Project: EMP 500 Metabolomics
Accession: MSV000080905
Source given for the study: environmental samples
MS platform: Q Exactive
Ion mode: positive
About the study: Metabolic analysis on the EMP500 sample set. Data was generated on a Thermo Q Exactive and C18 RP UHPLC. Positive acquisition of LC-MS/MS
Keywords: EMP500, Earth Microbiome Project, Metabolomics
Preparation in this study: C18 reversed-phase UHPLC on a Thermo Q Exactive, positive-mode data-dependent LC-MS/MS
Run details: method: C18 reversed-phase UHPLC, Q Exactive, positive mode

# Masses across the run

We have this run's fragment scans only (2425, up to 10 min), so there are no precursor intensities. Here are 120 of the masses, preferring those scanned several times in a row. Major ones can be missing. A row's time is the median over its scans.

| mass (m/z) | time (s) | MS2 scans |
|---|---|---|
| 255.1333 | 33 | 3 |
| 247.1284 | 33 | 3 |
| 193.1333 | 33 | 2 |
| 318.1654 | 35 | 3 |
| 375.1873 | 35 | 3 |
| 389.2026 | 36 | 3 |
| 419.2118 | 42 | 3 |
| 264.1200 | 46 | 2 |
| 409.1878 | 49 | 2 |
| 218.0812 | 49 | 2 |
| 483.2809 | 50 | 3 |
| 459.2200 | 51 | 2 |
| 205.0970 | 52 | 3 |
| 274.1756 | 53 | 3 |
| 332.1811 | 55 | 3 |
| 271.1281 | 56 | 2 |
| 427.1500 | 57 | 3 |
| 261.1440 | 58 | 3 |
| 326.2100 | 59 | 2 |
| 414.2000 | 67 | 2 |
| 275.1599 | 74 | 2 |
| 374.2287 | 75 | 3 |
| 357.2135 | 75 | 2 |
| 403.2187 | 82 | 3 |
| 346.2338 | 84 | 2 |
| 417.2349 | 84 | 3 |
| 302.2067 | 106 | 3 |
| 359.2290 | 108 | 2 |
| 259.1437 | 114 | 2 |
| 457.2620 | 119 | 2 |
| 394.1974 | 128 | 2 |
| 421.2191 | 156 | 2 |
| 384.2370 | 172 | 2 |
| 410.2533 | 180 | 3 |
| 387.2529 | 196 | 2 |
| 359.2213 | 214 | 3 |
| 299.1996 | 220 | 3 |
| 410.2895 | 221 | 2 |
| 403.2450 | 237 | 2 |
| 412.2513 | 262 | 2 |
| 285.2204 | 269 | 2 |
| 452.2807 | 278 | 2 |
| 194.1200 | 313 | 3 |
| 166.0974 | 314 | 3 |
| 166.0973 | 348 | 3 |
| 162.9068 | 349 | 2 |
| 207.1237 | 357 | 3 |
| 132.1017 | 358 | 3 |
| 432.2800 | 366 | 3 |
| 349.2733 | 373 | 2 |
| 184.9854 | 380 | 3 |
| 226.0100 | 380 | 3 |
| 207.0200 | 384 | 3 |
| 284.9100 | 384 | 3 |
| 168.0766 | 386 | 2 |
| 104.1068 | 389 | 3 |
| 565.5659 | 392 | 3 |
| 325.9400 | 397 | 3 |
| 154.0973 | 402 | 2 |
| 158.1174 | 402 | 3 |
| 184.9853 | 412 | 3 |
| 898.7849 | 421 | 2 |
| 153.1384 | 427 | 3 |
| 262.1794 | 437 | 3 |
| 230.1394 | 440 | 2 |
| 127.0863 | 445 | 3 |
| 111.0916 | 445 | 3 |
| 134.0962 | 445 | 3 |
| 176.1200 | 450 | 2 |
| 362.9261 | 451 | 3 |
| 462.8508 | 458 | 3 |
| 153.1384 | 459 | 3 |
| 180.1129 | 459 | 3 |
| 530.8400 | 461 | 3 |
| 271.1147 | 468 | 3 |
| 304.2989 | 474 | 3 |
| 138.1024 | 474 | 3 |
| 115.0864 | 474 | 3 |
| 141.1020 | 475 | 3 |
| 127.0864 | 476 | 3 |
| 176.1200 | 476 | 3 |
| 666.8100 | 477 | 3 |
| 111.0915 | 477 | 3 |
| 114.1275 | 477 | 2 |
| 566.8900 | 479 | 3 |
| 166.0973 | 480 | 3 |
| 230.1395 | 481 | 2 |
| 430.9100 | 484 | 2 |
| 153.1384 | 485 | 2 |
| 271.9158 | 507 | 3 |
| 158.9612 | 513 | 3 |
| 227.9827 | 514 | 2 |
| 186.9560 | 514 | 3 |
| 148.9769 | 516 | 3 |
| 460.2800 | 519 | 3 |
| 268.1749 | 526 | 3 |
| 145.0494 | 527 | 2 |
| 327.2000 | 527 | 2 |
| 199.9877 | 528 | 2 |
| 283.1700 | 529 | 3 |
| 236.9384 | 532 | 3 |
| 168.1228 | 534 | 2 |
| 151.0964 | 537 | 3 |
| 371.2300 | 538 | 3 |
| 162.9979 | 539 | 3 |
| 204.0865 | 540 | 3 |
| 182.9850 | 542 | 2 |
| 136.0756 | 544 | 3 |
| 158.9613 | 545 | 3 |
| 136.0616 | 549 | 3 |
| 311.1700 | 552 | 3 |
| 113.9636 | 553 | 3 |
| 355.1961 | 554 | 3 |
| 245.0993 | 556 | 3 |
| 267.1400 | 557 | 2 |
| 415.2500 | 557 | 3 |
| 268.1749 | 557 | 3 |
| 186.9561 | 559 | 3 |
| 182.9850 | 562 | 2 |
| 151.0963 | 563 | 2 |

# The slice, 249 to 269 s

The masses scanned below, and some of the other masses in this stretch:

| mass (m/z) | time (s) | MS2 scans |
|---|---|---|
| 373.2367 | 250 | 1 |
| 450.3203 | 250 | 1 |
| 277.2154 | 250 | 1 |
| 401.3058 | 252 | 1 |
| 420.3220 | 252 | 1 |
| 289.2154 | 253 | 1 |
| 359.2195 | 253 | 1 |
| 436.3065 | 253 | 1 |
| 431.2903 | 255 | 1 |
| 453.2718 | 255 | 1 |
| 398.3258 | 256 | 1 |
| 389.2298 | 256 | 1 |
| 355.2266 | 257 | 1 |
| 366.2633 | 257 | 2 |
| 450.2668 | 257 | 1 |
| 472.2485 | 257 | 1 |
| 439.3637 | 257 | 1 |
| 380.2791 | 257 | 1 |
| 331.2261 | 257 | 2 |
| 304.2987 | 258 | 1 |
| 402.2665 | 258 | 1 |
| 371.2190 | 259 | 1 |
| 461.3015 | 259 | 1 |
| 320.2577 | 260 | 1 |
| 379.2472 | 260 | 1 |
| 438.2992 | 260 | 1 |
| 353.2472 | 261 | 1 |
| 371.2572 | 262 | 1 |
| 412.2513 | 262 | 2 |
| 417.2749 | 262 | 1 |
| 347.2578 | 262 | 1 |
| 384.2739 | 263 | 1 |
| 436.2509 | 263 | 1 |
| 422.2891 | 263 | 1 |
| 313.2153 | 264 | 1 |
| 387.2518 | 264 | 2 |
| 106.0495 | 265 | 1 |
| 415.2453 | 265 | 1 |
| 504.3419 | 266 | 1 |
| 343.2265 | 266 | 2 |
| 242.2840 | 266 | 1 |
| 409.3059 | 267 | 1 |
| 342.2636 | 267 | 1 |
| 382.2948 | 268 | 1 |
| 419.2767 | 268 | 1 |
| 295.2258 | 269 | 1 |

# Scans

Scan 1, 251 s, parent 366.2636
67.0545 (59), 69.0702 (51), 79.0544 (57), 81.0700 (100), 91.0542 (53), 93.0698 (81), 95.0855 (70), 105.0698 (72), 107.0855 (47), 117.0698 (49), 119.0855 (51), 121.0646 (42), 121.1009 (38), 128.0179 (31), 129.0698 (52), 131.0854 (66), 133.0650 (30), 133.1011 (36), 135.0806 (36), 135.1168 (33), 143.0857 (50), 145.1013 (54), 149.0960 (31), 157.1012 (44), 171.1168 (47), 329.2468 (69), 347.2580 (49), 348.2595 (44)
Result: The ion is C21H36NO4+.
Fragment ions:
171.1168 C13H15+
157.1012 C12H13+
149.0960 C10H13O+
145.1013 C11H13+
143.0857 C11H11+
135.1168 C10H15+
135.0806 C9H11O+
133.1011 C10H13+
133.0650 C9H9O+
131.0854 C10H11+
129.0698 C10H9+
121.1009 C9H13+
121.0646 C8H9O+
119.0855 C9H11+
117.0698 C9H9+
107.0855 C8H11+
105.0698 C8H9+
95.0855 C7H11+
93.0698 C7H9+
91.0542 C7H7+
81.0700 C6H9+
79.0544 C6H7+
69.0702 C5H9+
67.0545 C5H7+

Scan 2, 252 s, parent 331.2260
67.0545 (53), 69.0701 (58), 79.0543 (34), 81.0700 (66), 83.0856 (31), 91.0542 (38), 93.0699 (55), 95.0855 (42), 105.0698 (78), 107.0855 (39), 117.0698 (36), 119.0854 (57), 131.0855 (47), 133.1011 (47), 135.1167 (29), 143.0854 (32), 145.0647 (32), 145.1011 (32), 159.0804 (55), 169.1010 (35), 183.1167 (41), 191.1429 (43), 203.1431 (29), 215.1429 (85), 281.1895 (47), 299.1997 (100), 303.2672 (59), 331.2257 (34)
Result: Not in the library, but it fragments like 9-hydroxy-1,4a-dimethyl-7-propan-2-yl-2,3,4,9,10,10a-hexahydrophenanthrene-1-carboxylic acid (CC(C)c1ccc2c(c1)C(O)CC1C(C)(C(=O)O)CCCC21C) offset by +14.0157 = +CH2. Formula C21H30O3, [M+H]+. The scaffold is a hypothesis.
Fragment ions:
331.2257 C21H31O3+ (precursor)
203.1431 C14H19O+
183.1167 C14H15+
169.1010 C13H13+
159.0804 C11H11O+
145.1011 C11H13+
145.0647 C10H9O+
143.0854 C11H11+
135.1167 C10H15+
133.1011 C10H13+
131.0855 C10H11+
119.0854 C9H11+
117.0698 C9H9+
107.0855 C8H11+
105.0698 C8H9+
95.0855 C7H11+
93.0699 C7H9+
91.0542 C7H7+
83.0856 C6H11+
81.0700 C6H9+
79.0543 C6H7+
69.0701 C5H9+
67.0545 C5H7+

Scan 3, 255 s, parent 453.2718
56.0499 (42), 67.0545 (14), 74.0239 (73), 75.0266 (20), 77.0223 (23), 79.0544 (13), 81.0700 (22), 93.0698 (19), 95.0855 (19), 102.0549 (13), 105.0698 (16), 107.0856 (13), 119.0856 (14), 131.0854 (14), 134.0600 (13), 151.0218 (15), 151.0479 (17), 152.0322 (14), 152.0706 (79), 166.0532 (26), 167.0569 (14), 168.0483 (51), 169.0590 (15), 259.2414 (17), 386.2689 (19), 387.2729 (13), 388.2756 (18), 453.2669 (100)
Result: Low-mass fragments fit 152.0706 C8H10NO2+, 131.0854 C10H11+, 119.0856 C9H11+, 107.0856 C8H11+, 105.0698 C8H9+, 102.0549 C4H8NO2+, 95.0855 C7H11+, 93.0698 C7H9+, 81.0700 C6H9+, 79.0544 C6H7+, 74.0239 C2H4NO2+, 67.0545 C5H7+, 56.0499 C3H6N+. Formula: undetermined. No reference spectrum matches.

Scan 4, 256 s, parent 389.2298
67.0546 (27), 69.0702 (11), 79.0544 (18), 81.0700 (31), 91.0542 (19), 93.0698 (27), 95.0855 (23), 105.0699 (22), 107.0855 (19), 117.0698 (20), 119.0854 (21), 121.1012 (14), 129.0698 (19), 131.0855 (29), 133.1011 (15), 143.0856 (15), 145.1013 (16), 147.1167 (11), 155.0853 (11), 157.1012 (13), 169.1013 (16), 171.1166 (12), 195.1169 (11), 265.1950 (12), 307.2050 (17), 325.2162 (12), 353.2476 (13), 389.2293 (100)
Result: Ion formula probably C21H34NaO5+. A better scan would help confirm this.
Fragment ions:
389.2293 C21H34NaO5+ (precursor)
265.1950 C20H25+
195.1169 C15H15+
171.1166 C13H15+
169.1013 C13H13+
157.1012 C12H13+
155.0853 C12H11+
147.1167 C11H15+
145.1013 C11H13+
143.0856 C11H11+
133.1011 C10H13+
131.0855 C10H11+
129.0698 C10H9+
121.1012 C9H13+
119.0854 C9H11+
117.0698 C9H9+
107.0855 C8H11+
105.0699 C8H9+
95.0855 C7H11+
93.0698 C7H9+
91.0542 C7H7+
81.0700 C6H9+
79.0544 C6H7+
69.0702 C5H9+
67.0546 C5H7+

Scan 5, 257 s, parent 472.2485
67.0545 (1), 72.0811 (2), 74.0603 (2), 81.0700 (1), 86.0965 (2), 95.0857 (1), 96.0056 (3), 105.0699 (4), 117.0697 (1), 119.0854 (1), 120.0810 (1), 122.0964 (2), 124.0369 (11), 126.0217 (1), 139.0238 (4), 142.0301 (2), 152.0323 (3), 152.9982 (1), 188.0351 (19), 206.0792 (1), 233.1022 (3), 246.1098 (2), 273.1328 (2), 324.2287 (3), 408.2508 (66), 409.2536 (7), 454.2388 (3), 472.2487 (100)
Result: Ion C25H39NNaO4S+, likely [M+Na]+ of C25H39NO4S; structure open. Another ion of the same compound would help confirm this.
Fragment ions:
472.2487 C25H39NNaO4S+ (precursor)
454.2388 C25H37NNaO3S+ (loss of H2O)
408.2508 C24H35NNaO3+ (loss of CH4OS)
152.0323 C5H7NNaO3+
124.0369 C4H7NNaO2+
105.0699 C8H9+
96.0056 C2H3NNaO2+

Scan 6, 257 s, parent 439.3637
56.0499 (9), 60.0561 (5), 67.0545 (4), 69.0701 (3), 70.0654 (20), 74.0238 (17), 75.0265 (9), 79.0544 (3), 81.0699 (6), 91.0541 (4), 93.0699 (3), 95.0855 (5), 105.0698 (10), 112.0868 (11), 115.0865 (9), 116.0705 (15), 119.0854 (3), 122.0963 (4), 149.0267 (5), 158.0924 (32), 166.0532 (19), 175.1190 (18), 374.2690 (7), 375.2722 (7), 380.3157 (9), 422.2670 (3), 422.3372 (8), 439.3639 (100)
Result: Likely the lipid FA 18:1 amide of arginine (C24H46N4O3, [M+H]+).
Fragment ions:
439.3639 C24H47N4O3+ (precursor)
422.3372 C24H44N3O3+ (loss of NH3)
380.3157 C23H42NO3+ (loss of CH5N3)
175.1190 C6H15N4O2+
158.0924 C6H12N3O2+
122.0963 C8H12N+
119.0854 C9H11+
116.0705 C5H10NO2+
115.0865 C5H11N2O+
112.0868 C5H10N3+
105.0698 C8H9+
95.0855 C7H11+
93.0699 C7H9+
91.0541 C7H7+
81.0699 C6H9+
79.0544 C6H7+
74.0238 C2H4NO2+
70.0654 C4H8N+
69.0701 C5H9+
67.0545 C5H7+
56.0499 C3H6N+

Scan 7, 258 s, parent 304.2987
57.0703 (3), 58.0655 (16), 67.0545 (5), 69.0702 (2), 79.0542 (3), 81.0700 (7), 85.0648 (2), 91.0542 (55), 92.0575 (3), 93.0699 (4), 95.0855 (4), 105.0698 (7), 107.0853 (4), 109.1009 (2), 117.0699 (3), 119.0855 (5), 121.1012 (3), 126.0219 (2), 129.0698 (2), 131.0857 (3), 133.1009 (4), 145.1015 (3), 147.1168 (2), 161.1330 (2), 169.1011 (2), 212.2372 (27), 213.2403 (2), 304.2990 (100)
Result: [M]+ of C21H38N; a weak lead is Benzododecinium, CCCCCCCCCCCC[N+](C)(C)Cc1ccccc1 or something close to it. A better scan would help confirm this.
Fragment ions:
304.2990 C21H38N+ (precursor)
212.2372 C14H30N+ (loss of C7H8)
161.1330 C12H17+
145.1015 C11H13+
133.1009 C10H13+
131.0857 C10H11+
121.1012 C9H13+
119.0855 C9H11+
117.0699 C9H9+
107.0853 C8H11+
105.0698 C8H9+
95.0855 C7H11+
93.0699 C7H9+
91.0542 C7H7+
81.0700 C6H9+
79.0542 C6H7+
69.0702 C5H9+
67.0545 C5H7+
58.0655 C3H8N+
57.0703 C4H9+

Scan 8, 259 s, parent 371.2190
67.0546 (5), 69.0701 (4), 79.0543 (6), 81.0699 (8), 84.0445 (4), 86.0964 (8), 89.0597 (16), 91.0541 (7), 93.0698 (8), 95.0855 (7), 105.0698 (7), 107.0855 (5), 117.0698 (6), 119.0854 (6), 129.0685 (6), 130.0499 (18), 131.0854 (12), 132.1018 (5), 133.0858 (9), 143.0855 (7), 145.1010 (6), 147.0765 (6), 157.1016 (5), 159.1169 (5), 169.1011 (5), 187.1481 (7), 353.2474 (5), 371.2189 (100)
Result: Low-mass fragments fit 169.1011 C13H13+, 159.1169 C12H15+, 157.1016 C12H13+, 147.0765 C5H11N2O3+, 145.1010 C11H13+, 143.0855 C11H11+, 133.0858 C6H13O3+, 132.1018 C6H14NO2+, 131.0854 C10H11+, 130.0499 C5H8NO3+, 119.0854 C9H11+, 117.0698 C9H9+, 107.0855 C8H11+, 105.0698 C8H9+, 95.0855 C7H11+, 93.0698 C7H9+, 91.0541 C7H7+, 89.0597 C4H9O2+, 86.0964 C5H12N+, 84.0445 C4H6NO+, 81.0699 C6H9+, 79.0543 C6H7+, 69.0701 C5H9+, 67.0546 C5H7+. Formula: undetermined. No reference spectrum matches.

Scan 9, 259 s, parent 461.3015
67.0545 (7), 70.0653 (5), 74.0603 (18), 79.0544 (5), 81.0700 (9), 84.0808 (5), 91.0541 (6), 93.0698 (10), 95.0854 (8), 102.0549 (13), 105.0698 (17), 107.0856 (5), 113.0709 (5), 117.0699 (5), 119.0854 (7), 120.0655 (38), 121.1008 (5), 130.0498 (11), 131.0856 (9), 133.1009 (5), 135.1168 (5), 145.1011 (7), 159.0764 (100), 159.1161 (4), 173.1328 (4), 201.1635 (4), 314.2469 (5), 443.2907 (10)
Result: Ion C26H41N2O5+, likely [M+H]+ of C26H40N2O5; structure open.
Ranked candidates for C26H40N2O5 [M+H]+:
CCC=CCC=CCC=CCC=CCC=CCCCC(=O)NCC(=O)NC(C(=O)O)C(C)O (in silico) (0.20)
not listed (0.80)
Fragment ions:
443.2907 C26H39N2O4+ (loss of H2O)
314.2469 C21H32NO+
201.1635 C15H21+
173.1328 C13H17+
159.1161 C12H15+
159.0764 C6H11N2O3+
145.1011 C11H13+
135.1168 C10H15+
133.1009 C10H13+
131.0856 C10H11+
130.0498 C5H8NO3+
121.1008 C9H13+
120.0655 C4H10NO3+
119.0854 C9H11+
117.0699 C9H9+
113.0709 C5H9N2O+
107.0856 C8H11+
105.0698 C8H9+
102.0549 C4H8NO2+
95.0854 C7H11+
93.0698 C7H9+
91.0541 C7H7+
84.0808 C5H10N+
81.0700 C6H9+
79.0544 C6H7+
74.0603 C3H8NO+
70.0653 C4H8N+
67.0545 C5H7+

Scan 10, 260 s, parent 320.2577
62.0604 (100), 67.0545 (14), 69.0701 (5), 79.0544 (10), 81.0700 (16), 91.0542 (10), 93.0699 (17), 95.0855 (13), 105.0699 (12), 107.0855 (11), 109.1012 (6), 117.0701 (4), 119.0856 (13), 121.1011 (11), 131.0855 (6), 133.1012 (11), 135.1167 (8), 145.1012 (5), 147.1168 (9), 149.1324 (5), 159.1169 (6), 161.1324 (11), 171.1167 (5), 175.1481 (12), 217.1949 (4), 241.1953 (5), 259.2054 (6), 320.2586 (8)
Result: NAE 18:4, C20H33NO2, [M+H]+; N-acylethanolamine by its class-specific fragments.
Fragment ions:
320.2586 C20H34NO2+ (precursor)
259.2054 C18H27O+ (loss of C2H7NO)
241.1953 C18H25+
175.1481 C13H19+
171.1167 C13H15+
161.1324 C12H17+
159.1169 C12H15+
149.1324 C11H17+
147.1168 C11H15+
145.1012 C11H13+
135.1167 C10H15+
133.1012 C10H13+
131.0855 C10H11+
121.1011 C9H13+
119.0856 C9H11+
109.1012 C8H13+
107.0855 C8H11+
105.0699 C8H9+
95.0855 C7H11+
93.0699 C7H9+
91.0542 C7H7+
81.0700 C6H9+
79.0544 C6H7+
69.0701 C5H9+
67.0545 C5H7+
62.0604 C2H8NO+

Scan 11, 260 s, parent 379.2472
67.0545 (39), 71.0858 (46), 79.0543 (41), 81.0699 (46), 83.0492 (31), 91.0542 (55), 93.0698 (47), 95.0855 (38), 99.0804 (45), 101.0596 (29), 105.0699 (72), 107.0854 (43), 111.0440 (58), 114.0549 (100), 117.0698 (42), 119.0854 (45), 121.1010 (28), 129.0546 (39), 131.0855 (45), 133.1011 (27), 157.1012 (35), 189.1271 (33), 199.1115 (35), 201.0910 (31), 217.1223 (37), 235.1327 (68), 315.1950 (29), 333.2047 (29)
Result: The ion is C22H35O5+.
Fragment ions:
333.2047 C20H29O4+ (loss of C2H6O)
315.1950 C20H27O3+
235.1327 C14H19O3+
217.1223 C14H17O2+
201.0910 C13H13O2+
199.1115 C14H15O+
189.1271 C13H17O+
157.1012 C12H13+
133.1011 C10H13+
131.0855 C10H11+
129.0546 C6H9O3+
121.1010 C9H13+
119.0854 C9H11+
117.0698 C9H9+
111.0440 C6H7O2+
107.0854 C8H11+
105.0699 C8H9+
101.0596 C5H9O2+
99.0804 C6H11O+
95.0855 C7H11+
93.0698 C7H9+
91.0542 C7H7+
83.0492 C5H7O+
81.0699 C6H9+
79.0543 C6H7+
71.0858 C5H11+
67.0545 C5H7+

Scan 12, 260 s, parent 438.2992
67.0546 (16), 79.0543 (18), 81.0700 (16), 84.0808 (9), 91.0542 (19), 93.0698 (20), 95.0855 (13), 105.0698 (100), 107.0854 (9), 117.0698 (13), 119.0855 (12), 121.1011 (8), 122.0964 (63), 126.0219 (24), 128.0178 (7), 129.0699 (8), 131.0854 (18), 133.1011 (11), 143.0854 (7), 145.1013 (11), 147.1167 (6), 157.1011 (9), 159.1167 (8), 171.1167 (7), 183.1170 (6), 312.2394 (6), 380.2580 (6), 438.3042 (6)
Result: Ion C28H40NO3+, likely [M+H]+ of C28H39NO3; structure open.
Fragment ions:
438.3042 C28H40NO3+ (precursor)
380.2580 C25H34NO2+ (loss of C3H6O)
183.1170 C14H15+
171.1167 C13H15+
159.1167 C12H15+
157.1011 C12H13+
147.1167 C11H15+
145.1013 C11H13+
143.0854 C11H11+
133.1011 C10H13+
131.0854 C10H11+
129.0699 C10H9+
122.0964 C8H12N+
121.1011 C9H13+
119.0855 C9H11+
117.0698 C9H9+
107.0854 C8H11+
105.0698 C8H9+
95.0855 C7H11+
93.0698 C7H9+
91.0542 C7H7+
84.0808 C5H10N+
81.0700 C6H9+
79.0543 C6H7+
67.0546 C5H7+

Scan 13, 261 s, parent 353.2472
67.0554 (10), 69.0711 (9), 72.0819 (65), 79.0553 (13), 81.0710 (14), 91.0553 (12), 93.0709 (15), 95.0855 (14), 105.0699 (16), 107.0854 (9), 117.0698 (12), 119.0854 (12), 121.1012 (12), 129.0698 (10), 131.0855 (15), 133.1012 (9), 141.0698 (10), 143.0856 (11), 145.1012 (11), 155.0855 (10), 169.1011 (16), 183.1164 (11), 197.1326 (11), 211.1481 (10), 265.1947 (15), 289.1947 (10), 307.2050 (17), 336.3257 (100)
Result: The ion is C24H33O2+. A better scan would help confirm this.

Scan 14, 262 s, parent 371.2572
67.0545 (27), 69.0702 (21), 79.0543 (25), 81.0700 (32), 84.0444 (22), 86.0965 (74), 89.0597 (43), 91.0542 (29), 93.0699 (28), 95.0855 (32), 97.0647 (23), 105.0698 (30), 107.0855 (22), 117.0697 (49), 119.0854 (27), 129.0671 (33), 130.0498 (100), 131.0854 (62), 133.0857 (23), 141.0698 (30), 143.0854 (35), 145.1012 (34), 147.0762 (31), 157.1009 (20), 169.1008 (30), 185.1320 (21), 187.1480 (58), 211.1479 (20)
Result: Low-mass fragments fit 169.1008 C13H13+, 157.1009 C12H13+, 147.0762 C5H11N2O3+, 145.1012 C11H13+, 143.0854 C11H11+, 141.0698 C11H9+, 133.0857 C6H13O3+, 131.0854 C10H11+, 130.0498 C5H8NO3+, 119.0854 C9H11+, 117.0697 C9H9+, 107.0855 C8H11+, 105.0698 C8H9+, 97.0647 C6H9O+, 95.0855 C7H11+, 93.0699 C7H9+, 91.0542 C7H7+, 89.0597 C4H9O2+, 86.0965 C5H12N+, 84.0444 C4H6NO+, 81.0700 C6H9+, 79.0543 C6H7+, 69.0702 C5H9+, 67.0545 C5H7+. Formula: undetermined. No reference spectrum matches.

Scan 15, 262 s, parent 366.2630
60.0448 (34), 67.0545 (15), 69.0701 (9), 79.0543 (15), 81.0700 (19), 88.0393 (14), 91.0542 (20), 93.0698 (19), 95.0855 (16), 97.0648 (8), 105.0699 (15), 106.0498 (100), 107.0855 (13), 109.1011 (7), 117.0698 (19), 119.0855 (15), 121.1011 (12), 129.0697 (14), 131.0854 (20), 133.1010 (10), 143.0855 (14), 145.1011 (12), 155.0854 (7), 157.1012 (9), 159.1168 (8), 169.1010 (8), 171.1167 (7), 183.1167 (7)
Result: C21H35NO4, seen as [M+H]+: FA 18:3 amide of serine. The chain is known only by its carbons and double bonds. Class: N-acyl amide.
Fragment ions:
183.1167 C14H15+
171.1167 C13H15+
169.1010 C13H13+
159.1168 C12H15+
157.1012 C12H13+
155.0854 C12H11+
145.1011 C11H13+
143.0855 C11H11+
133.1010 C10H13+
131.0854 C10H11+
129.0697 C10H9+
121.1011 C9H13+
119.0855 C9H11+
117.0698 C9H9+
109.1011 C8H13+
107.0855 C8H11+
106.0498 C3H8NO3+
105.0699 C8H9+
97.0648 C6H9O+
95.0855 C7H11+
93.0698 C7H9+
91.0542 C7H7+
88.0393 C3H6NO2+
81.0700 C6H9+
79.0543 C6H7+
69.0701 C5H9+
67.0545 C5H7+
60.0448 C2H6NO+

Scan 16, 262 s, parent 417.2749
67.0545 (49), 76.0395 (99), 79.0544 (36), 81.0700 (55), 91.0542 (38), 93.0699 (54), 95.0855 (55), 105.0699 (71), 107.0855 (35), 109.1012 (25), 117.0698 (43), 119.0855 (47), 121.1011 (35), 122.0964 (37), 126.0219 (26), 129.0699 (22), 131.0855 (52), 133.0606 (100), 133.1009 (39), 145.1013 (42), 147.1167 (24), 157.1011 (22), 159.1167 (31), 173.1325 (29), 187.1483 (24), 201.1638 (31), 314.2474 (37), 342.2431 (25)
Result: Ion C24H37N2O4+, likely [M+H]+ of C24H36N2O4; structure open. Likely class: Carboxylic acids and derivatives.
Fragment ions:
342.2431 C22H32NO2+ (loss of C2H5NO2)
314.2474 C21H32NO+
201.1638 C15H21+
187.1483 C14H19+
173.1325 C13H17+
159.1167 C12H15+
157.1011 C12H13+
147.1167 C11H15+
145.1013 C11H13+
133.1009 C10H13+
133.0606 C4H9N2O3+
131.0855 C10H11+
129.0699 C10H9+
122.0964 C8H12N+
121.1011 C9H13+
119.0855 C9H11+
117.0698 C9H9+
109.1012 C8H13+
107.0855 C8H11+
105.0699 C8H9+
95.0855 C7H11+
93.0699 C7H9+
91.0542 C7H7+
81.0700 C6H9+
79.0544 C6H7+
76.0395 C2H6NO2+
67.0545 C5H7+

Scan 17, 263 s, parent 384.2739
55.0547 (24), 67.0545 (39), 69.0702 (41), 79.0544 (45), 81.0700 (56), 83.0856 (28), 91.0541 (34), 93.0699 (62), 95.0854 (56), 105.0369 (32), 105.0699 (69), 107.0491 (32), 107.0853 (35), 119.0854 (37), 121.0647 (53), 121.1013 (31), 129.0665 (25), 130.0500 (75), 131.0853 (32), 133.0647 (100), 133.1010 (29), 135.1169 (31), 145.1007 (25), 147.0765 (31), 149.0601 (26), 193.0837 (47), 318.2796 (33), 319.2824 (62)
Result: Ion formula probably C21H38NO5+.
Fragment ions:
149.0601 C9H9O2+
145.1007 C11H13+
135.1169 C10H15+
133.1010 C10H13+
133.0647 C9H9O+
131.0853 C10H11+
121.1013 C9H13+
121.0647 C8H9O+
119.0854 C9H11+
107.0853 C8H11+
107.0491 C7H7O+
105.0699 C8H9+
95.0854 C7H11+
93.0699 C7H9+
91.0541 C7H7+
83.0856 C6H11+
81.0700 C6H9+
79.0544 C6H7+
69.0702 C5H9+
67.0545 C5H7+
55.0547 C4H7+

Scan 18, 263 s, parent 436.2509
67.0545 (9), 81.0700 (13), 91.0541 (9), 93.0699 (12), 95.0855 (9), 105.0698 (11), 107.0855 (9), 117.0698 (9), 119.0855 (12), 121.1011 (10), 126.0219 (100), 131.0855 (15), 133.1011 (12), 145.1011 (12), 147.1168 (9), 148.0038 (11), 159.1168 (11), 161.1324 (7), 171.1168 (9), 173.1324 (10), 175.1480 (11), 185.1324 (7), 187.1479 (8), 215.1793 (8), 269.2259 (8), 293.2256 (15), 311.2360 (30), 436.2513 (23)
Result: C24H37NO4S, seen as [M+H]+: FA 22:6 amide of taurine. (N-acyl amide).
Fragment ions:
436.2513 C24H38NO4S+ (precursor)
311.2360 C22H31O+
293.2256 C22H29+
269.2259 C20H29+
215.1793 C16H23+
187.1479 C14H19+
185.1324 C14H17+
175.1480 C13H19+
173.1324 C13H17+
171.1168 C13H15+
161.1324 C12H17+
159.1168 C12H15+
147.1168 C11H15+
145.1011 C11H13+
133.1011 C10H13+
131.0855 C10H11+
126.0219 C2H8NO3S+
121.1011 C9H13+
119.0855 C9H11+
117.0698 C9H9+
107.0855 C8H11+
105.0698 C8H9+
95.0855 C7H11+
93.0699 C7H9+
91.0541 C7H7+

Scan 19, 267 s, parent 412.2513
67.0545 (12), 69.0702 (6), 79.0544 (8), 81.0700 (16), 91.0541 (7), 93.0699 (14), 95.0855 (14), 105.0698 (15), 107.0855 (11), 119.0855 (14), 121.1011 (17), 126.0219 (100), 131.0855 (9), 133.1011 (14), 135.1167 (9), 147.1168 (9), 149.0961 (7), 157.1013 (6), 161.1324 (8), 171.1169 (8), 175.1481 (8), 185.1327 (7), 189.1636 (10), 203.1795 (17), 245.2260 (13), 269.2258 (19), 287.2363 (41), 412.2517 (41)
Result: C22H37NO4S, seen as [M+H]+: FA 20:4 amide of taurine. The chain is known only by its carbons and double bonds. Belongs to N-acyl amide.
Fragment ions:
412.2517 C22H38NO4S+ (precursor)
287.2363 C20H31O+
269.2258 C20H29+
245.2260 C18H29+
203.1795 C15H23+
189.1636 C14H21+
185.1327 C14H17+
175.1481 C13H19+
171.1169 C13H15+
161.1324 C12H17+
157.1013 C12H13+
149.0961 C10H13O+
147.1168 C11H15+
135.1167 C10H15+
133.1011 C10H13+
131.0855 C10H11+
126.0219 C2H8NO3S+
121.1011 C9H13+
119.0855 C9H11+
107.0855 C8H11+
105.0698 C8H9+
95.0855 C7H11+
93.0699 C7H9+
91.0541 C7H7+
81.0700 C6H9+
79.0544 C6H7+
69.0702 C5H9+
67.0545 C5H7+

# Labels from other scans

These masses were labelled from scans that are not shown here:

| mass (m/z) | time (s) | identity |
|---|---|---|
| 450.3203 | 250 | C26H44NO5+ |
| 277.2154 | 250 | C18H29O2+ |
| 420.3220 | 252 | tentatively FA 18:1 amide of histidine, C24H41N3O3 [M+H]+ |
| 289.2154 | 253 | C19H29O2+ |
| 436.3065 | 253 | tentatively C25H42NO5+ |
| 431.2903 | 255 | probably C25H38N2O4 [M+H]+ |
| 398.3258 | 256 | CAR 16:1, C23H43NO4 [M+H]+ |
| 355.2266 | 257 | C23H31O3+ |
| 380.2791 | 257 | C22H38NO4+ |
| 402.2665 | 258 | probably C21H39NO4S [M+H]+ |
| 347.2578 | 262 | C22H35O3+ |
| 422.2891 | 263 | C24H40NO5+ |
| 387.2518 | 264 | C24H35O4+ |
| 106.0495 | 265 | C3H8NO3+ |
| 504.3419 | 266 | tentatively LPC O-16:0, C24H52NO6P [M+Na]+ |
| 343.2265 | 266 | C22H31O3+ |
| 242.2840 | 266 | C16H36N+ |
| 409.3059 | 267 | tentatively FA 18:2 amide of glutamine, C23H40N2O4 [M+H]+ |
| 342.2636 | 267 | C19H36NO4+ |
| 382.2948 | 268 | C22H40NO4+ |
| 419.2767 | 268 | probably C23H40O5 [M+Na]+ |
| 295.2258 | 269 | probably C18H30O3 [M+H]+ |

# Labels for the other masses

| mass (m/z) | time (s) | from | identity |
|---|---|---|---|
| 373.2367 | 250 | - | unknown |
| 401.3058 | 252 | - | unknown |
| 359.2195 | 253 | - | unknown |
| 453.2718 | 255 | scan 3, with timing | probably [M+Na]+ of the molecule that gives 431.2903 (C25H38N2O4) |
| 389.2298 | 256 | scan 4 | tentatively C21H34NaO5+ |
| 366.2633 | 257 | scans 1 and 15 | putatively FA 18:3 amide of serine, C21H35NO4 [M+H]+ |
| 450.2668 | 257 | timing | probably [M+H]+ of the molecule that gives 472.2485 (C25H39NO4S) |
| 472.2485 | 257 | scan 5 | probably C25H39NO4S [M+Na]+ |
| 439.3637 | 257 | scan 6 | likely FA 18:1 amide of arginine, C24H46N4O3 [M+H]+ |
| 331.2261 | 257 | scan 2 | probably C21H30O3 [M+H]+ |
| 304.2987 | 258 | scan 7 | tentatively Benzododecinium or an isomer, C21H38N [M]+, usually a lab contaminant |
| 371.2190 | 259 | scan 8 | unknown |
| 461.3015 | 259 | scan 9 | probably C26H40N2O5 [M+H]+ |
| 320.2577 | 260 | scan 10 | NAE 18:4, C20H33NO2 [M+H]+ |
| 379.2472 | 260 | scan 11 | C22H35O5+ |
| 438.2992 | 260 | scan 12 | probably C28H39NO3 [M+H]+ |
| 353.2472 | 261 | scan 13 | probably C24H33O2+ |
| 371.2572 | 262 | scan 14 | unknown |
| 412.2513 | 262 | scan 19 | putatively FA 20:4 amide of taurine, C22H37NO4S [M+H]+ |
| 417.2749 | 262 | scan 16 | probably C24H36N2O4 [M+H]+ |
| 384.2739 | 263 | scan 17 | tentatively C21H38NO5+ |
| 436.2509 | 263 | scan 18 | putatively FA 22:6 amide of taurine, C24H37NO4S [M+H]+ |
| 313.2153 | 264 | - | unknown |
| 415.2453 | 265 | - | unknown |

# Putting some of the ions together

- At 255 s, 2 masses probably come from one molecule, C25H38N2O4: 431.2903 [M+H]+ and 453.2718 [M+Na]+.
- At 257 s, 2 masses probably come from one molecule, C25H39NO4S: 472.2485 [M+Na]+ and 450.2668 [M+H]+.